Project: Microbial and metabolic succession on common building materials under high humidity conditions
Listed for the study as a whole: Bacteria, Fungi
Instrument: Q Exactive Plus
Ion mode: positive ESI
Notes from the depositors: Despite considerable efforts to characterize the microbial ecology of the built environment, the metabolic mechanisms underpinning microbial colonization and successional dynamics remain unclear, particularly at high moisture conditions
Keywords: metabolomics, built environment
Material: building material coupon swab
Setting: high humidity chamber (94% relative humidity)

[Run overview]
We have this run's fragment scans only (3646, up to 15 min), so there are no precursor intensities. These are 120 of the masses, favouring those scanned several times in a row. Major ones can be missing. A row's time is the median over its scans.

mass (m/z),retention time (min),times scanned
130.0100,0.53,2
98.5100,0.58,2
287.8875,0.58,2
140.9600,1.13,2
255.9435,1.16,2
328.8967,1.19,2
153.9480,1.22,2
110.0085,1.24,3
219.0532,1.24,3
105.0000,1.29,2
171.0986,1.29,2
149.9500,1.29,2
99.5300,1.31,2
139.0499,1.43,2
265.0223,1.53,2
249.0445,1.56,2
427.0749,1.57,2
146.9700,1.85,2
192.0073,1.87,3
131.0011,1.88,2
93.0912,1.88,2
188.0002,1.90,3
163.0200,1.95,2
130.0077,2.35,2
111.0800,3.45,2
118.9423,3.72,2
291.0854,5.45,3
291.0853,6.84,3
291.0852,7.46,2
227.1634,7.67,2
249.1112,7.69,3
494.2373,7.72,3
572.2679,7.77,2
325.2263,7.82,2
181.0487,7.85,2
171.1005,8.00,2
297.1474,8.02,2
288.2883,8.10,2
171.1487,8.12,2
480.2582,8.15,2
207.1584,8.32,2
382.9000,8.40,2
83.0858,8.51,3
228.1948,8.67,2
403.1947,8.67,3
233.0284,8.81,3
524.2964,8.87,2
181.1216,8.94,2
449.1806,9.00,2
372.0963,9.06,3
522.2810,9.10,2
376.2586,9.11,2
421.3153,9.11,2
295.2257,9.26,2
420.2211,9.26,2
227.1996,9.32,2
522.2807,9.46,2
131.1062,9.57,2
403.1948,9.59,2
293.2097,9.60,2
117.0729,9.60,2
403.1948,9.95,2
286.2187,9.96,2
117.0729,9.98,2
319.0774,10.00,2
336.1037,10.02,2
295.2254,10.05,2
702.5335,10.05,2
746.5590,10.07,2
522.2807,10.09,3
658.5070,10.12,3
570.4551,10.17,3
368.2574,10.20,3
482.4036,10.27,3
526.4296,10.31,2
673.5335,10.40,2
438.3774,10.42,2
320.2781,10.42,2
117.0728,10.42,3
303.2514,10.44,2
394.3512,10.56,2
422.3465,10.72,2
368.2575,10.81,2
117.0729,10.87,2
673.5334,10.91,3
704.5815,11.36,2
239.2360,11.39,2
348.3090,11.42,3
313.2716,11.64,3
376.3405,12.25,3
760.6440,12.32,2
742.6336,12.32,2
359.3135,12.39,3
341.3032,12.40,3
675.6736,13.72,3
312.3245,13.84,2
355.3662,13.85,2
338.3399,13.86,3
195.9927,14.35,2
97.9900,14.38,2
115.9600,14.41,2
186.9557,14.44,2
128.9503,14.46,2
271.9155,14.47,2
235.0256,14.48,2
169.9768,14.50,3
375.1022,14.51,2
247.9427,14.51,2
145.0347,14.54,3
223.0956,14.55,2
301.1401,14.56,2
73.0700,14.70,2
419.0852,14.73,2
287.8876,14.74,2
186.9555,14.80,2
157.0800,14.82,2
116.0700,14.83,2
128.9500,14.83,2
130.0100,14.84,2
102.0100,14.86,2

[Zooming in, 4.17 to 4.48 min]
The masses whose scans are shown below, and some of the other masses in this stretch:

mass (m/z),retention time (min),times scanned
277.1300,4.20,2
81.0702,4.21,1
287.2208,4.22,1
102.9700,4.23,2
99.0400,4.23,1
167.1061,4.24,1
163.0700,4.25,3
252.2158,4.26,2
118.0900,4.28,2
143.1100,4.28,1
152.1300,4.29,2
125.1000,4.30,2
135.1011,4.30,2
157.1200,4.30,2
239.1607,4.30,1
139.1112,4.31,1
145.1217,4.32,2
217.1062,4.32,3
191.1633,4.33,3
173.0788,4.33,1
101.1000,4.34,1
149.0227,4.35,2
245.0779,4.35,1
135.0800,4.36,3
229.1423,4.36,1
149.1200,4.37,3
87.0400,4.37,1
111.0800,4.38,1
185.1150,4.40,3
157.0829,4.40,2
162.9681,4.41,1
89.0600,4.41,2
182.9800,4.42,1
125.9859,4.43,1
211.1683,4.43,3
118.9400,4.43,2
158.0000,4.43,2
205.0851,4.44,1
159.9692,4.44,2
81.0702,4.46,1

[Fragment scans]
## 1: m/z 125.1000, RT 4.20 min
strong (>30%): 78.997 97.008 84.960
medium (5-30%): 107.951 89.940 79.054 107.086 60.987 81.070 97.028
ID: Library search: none. Formula: undetermined.

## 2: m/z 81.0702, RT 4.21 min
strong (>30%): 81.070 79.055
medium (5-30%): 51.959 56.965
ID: Ion formula C6H9+; adduct and structure open. A better scan would help confirm this.

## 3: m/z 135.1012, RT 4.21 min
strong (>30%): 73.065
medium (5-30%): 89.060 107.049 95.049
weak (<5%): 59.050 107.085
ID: [M+H]+ of C6H14O3, probably 2-(2-Ethoxyethoxy)ethanol, CCOCCOCCO. Estimated probability 0.80.
Fragment ions: 59.050 C3H7O+ loss of C3H8O2 | 73.065 C4H9O+ from *CCOCC | 89.060 C4H9O2+ loss of C2H6O
Chance of each structure for C6H14O3 [M+H]+: 2-(2-Ethoxyethoxy)ethanol, CCOCCOCCO: 0.80 | not listed: 0.20

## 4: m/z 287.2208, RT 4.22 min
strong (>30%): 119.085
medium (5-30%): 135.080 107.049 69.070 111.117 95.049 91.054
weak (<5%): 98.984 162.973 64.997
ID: [M+H]+ of C16H30O4, probably 2,2,4-Trimethyl-1,3-pentadienol diisobutyrate, CC(C)C(=O)OCC(C)(C)C(OC(=O)C(C)C)C(C)C. Estimated probability 0.81.
Fragment ions: 69.070 C5H9+ | 91.054 C7H7+ | 95.049 C6H7O+ | 107.049 C7H7O+ | 111.117 C8H15+ | 119.085 C9H11+ | 135.080 C9H11O+
Chance of each structure for C16H30O4 [M+H]+: 2,2,4-Trimethyl-1,3-pentadienol diisobutyrate, CC(C)C(=O)OCC(C)(C)C(OC(=O)C(C)C)C(C)C: 0.81 | not listed: 0.19

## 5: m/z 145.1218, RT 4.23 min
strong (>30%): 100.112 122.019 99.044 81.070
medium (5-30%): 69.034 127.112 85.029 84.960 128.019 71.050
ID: C8H17O2+; most likely C8H16O2 as [M+H]+. No structure assigned. Some main peaks are unassigned, so the spectrum may be mixed.

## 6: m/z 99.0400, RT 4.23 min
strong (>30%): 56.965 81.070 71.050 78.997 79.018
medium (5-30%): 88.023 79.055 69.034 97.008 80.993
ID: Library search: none. Formula: undetermined.

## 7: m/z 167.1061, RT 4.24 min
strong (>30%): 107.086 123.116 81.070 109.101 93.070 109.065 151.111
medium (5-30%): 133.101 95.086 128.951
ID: C10H15O2+; most likely C10H14O2 as [M+H]+. No structure assigned. Estimated probability 0.76.
Fragment ions: 81.070 C6H9+ loss of C4H6O2 | 93.070 C7H9+ loss of C3H6O2 | 95.086 C7H11+ loss of C3H4O2 | 107.086 C8H11+ loss of C2H4O2 | 109.065 C7H9O+ loss of C3H6O | 109.101 C8H13+ loss of C2H2O2 | 123.116 C9H15+ loss of CO2
Chance of each structure for C10H14O2 [M+H]+: Nepetalactone, CC1=COC(=O)C2C(C)CCC12: 0.07 | Wine lactone, CC1=CC2OC(=O)C(C)C2CC1: 0.04 | not listed: 0.89

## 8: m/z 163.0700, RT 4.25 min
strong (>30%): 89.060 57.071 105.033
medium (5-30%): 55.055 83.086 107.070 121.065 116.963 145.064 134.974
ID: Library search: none. Formula: undetermined. Low-mass fragments fit 107.070 C4H11O3+, 89.060 C4H9O2+. Possible markers: 89.060 (polyethylene glycol unit).

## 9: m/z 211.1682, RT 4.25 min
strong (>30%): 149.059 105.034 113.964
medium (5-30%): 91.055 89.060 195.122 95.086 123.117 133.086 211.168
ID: C13H23O2+; most likely C13H22O2 as [M+H]+. No structure assigned. Some main peaks are unassigned, so the spectrum may be mixed.

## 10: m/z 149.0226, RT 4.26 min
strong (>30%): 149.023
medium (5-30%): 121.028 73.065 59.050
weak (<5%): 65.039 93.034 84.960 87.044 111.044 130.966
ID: Ion formula C8H5O3+; adduct and structure open. A better scan would help confirm this.

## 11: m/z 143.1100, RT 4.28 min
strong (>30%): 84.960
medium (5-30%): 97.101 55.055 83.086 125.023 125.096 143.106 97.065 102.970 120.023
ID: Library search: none. Formula: undetermined.

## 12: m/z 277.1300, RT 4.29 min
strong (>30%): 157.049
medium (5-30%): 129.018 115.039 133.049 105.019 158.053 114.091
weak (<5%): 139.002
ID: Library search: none. Formula: undetermined. Low-mass fragments fit 115.039 C5H7O3+, 105.019 C3H5O4+.

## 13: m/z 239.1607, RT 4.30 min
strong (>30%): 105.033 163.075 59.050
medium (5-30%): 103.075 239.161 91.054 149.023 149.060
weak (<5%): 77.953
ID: Best ion formula, uncertain: C12H24NaO3+. This ion alone may not settle the call.

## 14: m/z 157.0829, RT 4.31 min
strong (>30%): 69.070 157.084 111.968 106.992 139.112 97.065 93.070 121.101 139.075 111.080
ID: Best ion formula, uncertain: C6H14NaO3+. This ion alone may not settle the call.

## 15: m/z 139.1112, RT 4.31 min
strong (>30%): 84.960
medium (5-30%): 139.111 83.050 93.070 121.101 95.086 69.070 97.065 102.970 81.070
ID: Ion formula C9H15O+; adduct and structure open.

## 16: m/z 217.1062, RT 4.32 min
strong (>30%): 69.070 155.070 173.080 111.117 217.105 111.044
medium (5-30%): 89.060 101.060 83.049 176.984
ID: C10H17O5+; most likely C10H16O5 as [M+H]+. No structure assigned. Estimated probability 0.88.
Fragment ions: 69.070 C5H9+ | 83.049 C5H7O+ | 89.060 C4H9O2+ | 101.060 C5H9O2+ | 111.044 C6H7O2+ | 111.117 C8H15+ | 155.070 C8H11O3+ loss of C2H6O2 | 173.080 C8H13O4+ loss of C2H4O | 217.105 C10H17O5+ precursor

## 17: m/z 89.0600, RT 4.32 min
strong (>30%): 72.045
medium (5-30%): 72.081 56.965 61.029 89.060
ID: Ion formula C4H9O2+; adduct and structure open. A better scan would help confirm this. Some main peaks are unassigned, so the spectrum may be mixed.

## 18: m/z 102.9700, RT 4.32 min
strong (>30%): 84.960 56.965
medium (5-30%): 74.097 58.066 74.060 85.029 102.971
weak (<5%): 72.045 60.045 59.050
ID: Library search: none. Formula: undetermined. Neutral losses: H2O to 84.960, CH2O2 to 56.965.

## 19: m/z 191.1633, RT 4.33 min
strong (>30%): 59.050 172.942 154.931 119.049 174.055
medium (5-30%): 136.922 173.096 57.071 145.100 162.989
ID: Best ion formula, uncertain: C10H23O3+. Some main peaks are unassigned, so the spectrum may be mixed.

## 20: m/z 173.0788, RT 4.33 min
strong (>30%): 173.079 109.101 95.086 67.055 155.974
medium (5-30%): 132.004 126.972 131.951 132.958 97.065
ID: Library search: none. Formula: undetermined.

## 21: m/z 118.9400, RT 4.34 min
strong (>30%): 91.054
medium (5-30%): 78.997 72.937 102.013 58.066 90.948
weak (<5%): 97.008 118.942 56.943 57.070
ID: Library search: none. Formula: undetermined.

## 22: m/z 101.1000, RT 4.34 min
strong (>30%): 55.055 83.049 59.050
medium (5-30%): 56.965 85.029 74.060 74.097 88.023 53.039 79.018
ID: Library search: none. Formula: undetermined.

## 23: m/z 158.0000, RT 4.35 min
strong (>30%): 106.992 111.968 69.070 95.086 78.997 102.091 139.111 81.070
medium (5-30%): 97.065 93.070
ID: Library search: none. Formula: undetermined.

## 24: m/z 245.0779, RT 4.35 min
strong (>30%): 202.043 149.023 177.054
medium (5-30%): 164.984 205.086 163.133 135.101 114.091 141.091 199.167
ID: Best ion formula, uncertain: C12H14NaO4+. Some main peaks are unassigned, so the spectrum may be mixed.

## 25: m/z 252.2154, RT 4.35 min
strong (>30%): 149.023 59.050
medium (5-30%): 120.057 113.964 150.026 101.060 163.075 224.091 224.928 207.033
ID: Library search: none. Formula: undetermined.

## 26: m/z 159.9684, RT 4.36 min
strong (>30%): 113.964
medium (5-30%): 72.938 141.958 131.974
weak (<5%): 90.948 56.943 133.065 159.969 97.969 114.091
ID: Likely inorganic or metal-containing ion. Estimated probability 0.80.

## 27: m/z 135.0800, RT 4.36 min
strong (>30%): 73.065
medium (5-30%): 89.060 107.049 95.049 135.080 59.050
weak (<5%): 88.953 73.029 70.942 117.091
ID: Ion formula C9H11O+; adduct and structure open.

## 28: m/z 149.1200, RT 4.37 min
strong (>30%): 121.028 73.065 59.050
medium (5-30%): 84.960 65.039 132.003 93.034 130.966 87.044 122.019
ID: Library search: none. Formula: undetermined.

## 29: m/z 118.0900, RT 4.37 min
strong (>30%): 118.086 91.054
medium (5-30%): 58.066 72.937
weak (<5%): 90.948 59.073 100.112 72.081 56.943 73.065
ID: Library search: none. Formula: undetermined.

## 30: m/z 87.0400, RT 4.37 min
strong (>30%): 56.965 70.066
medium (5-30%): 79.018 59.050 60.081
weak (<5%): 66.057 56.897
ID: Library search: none. Formula: undetermined.

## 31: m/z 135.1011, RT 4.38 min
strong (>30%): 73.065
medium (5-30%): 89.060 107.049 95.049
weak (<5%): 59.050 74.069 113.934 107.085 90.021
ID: [M+H]+ of C6H14O3, probably 2-(2-Ethoxyethoxy)ethanol, CCOCCOCCO. Estimated probability 0.80. Class: Organooxygen compounds.
Fragment ions: 59.050 C3H7O+ loss of C3H8O2 | 73.065 C4H9O+ from *CCOCC | 89.060 C4H9O2+ loss of C2H6O
Chance of each structure for C6H14O3 [M+H]+: 2-(2-Ethoxyethoxy)ethanol, CCOCCOCCO: 0.80 | not listed: 0.20

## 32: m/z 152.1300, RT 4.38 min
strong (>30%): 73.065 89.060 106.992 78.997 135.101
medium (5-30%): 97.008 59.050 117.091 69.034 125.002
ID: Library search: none. Formula: undetermined.

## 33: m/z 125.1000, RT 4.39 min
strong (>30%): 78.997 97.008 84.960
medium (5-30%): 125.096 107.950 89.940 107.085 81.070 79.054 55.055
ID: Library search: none. Formula: undetermined.

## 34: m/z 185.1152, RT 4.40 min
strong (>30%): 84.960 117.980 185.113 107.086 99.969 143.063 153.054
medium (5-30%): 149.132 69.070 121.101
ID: Best ion formula, uncertain: C10H17O3+. A better scan would help confirm this. Some main peaks are unassigned, so the spectrum may be mixed.

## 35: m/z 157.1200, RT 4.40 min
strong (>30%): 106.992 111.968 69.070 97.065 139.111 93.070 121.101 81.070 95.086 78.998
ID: Ion formula C9H17O2+; adduct and structure open. Estimated probability 0.92.
Fragment ions: 69.070 C5H9+ loss of C4H8O2 | 81.070 C6H9+ loss of C3H8O2 | 93.070 C7H9+ | 95.086 C7H11+ loss of C2H6O2 | 97.065 C6H9O+ loss of C3H8O | 121.101 C9H13+ loss of 2 H2O | 139.111 C9H15O+ loss of H2O

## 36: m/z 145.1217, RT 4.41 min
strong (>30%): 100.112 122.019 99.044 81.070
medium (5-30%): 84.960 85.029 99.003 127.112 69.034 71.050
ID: C8H17O2+; most likely C8H16O2 as [M+H]+. No structure assigned. Some main peaks are unassigned, so the spectrum may be mixed.

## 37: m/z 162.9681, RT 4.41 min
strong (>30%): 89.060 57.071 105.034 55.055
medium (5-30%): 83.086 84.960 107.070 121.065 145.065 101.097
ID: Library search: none. Formula: undetermined.

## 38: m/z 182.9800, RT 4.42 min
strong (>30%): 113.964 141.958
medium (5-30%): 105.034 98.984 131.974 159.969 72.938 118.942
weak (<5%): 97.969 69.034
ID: Likely inorganic or metal-containing ion. Estimated probability 0.80.

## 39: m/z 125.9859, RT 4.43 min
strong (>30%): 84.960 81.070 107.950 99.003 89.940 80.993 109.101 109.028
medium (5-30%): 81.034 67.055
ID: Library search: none. Formula: undetermined.

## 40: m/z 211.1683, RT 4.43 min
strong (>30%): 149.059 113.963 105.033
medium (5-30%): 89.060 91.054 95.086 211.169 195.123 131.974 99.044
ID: C13H23O2+; most likely C13H22O2 as [M+H]+. No structure assigned. Some main peaks are unassigned, so the spectrum may be mixed.

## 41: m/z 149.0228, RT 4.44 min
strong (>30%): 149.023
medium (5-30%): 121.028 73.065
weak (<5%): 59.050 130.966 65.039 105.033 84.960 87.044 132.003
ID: Ion formula C8H5O3+; adduct and structure open. A better scan would help confirm this.

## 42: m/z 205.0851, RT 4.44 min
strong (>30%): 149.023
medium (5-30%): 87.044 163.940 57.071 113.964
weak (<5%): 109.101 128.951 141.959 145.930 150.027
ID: Ion formula C12H13O3+; adduct and structure open. A better scan would help confirm this. Estimated probability 0.98.
Fragment ions: 57.071 C4H9+ | 87.044 C4H7O2+ | 149.023 C8H5O3+ loss of C4H8
Chance of each structure for C12H14O4 [M+H-H2O]+: Monobutyl phthalate, CCCCOC(=O)c1ccccc1C(=O)O: 0.25 | Diethyl phthalate, CCOC(=O)c1ccccc1C(=O)OCC: 0.05 | not listed: 0.70

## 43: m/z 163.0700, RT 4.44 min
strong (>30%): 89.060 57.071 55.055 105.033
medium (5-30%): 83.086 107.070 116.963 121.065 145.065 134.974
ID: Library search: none. Tentative formulas, best first: C5H11N2O4+, score 0.32. Low-mass fragments fit 107.070 C4H11O3+, 89.060 C4H9O2+. Possible markers: 89.060 (polyethylene glycol unit).

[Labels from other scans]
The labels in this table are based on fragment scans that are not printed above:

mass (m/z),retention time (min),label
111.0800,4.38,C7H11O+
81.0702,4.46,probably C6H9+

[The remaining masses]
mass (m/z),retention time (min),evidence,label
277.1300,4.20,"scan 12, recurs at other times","unlabelled (perhaps background, or a peak's tail)"
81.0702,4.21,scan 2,probably C6H9+
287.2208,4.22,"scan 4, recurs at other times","likely 2,2,4-Trimethyl-1,3-pentadienol diisobutyrate, C16H30O4 [M+H]+, usually a lab contaminant (perhaps background, or a peak's tail)"
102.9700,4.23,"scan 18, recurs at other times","unlabelled (perhaps background, or a peak's tail)"
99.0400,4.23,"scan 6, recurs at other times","unlabelled (perhaps background, or a peak's tail)"
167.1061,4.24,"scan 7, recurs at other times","probably C10H14O2 [M+H]+ (perhaps background, or a peak's tail)"
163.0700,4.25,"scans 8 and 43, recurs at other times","unlabelled (perhaps background, or a peak's tail)"
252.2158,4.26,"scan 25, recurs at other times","unlabelled (perhaps background, or a peak's tail)"
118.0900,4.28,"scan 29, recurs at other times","unlabelled (perhaps background, or a peak's tail)"
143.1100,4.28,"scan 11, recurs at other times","unlabelled (perhaps background, or a peak's tail)"
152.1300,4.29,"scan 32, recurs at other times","unlabelled (perhaps background, or a peak's tail)"
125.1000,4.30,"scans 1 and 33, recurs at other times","unlabelled (perhaps background, or a peak's tail)"
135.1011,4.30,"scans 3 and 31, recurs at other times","likely 2-(2-Ethoxyethoxy)ethanol, C6H14O3 [M+H]+, usually a lab contaminant (perhaps background, or a peak's tail)"
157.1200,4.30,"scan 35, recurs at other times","C9H17O2+ (perhaps background, or a peak's tail)"
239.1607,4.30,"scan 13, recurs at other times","tentatively C12H24NaO3+ (perhaps background, or a peak's tail)"
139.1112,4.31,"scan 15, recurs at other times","probably C9H15O+ (perhaps background, or a peak's tail)"
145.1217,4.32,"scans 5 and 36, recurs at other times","probably C8H16O2 [M+H]+ (the spectrum may be mixed) (perhaps background, or a peak's tail)"
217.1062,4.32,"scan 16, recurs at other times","probably C10H16O5 [M+H]+ (perhaps background, or a peak's tail)"
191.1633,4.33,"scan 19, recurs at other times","tentatively C10H23O3+ (the spectrum may be mixed) (perhaps background, or a peak's tail)"
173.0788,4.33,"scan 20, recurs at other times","unlabelled (perhaps background, or a peak's tail)"
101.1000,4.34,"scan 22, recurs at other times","unlabelled (perhaps background, or a peak's tail)"
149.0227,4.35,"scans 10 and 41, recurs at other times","probably C8H5O3+ (perhaps background, or a peak's tail)"
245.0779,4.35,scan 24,tentatively C12H14NaO4+ (the spectrum may be mixed)
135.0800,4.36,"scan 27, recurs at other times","probably C9H11O+ (perhaps background, or a peak's tail)"
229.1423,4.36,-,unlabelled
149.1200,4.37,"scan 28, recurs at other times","unlabelled (perhaps background, or a peak's tail)"
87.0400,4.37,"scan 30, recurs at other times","unlabelled (perhaps background, or a peak's tail)"
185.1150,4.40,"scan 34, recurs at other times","tentatively C10H17O3+ (the spectrum may be mixed) (perhaps background, or a peak's tail)"
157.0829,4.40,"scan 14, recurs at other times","tentatively C6H14NaO3+ (perhaps background, or a peak's tail)"
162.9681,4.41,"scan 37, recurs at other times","unlabelled (perhaps background, or a peak's tail)"
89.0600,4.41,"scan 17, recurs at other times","probably C4H9O2+ (the spectrum may be mixed) (perhaps background, or a peak's tail)"
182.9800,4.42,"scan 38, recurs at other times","probably an inorganic or metal-containing ion (perhaps background, or a peak's tail)"
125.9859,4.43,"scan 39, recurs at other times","unlabelled (perhaps background, or a peak's tail)"
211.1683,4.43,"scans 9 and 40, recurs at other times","probably C13H22O2 [M+H]+ (the spectrum may be mixed) (perhaps background, or a peak's tail)"
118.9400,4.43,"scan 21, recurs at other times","unlabelled (perhaps background, or a peak's tail)"
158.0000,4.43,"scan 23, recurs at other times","unlabelled (perhaps background, or a peak's tail)"
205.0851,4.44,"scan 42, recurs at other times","probably C12H13O3+ (perhaps background, or a peak's tail)"
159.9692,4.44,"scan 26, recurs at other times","probably an inorganic or metal-containing ion (perhaps background, or a peak's tail)"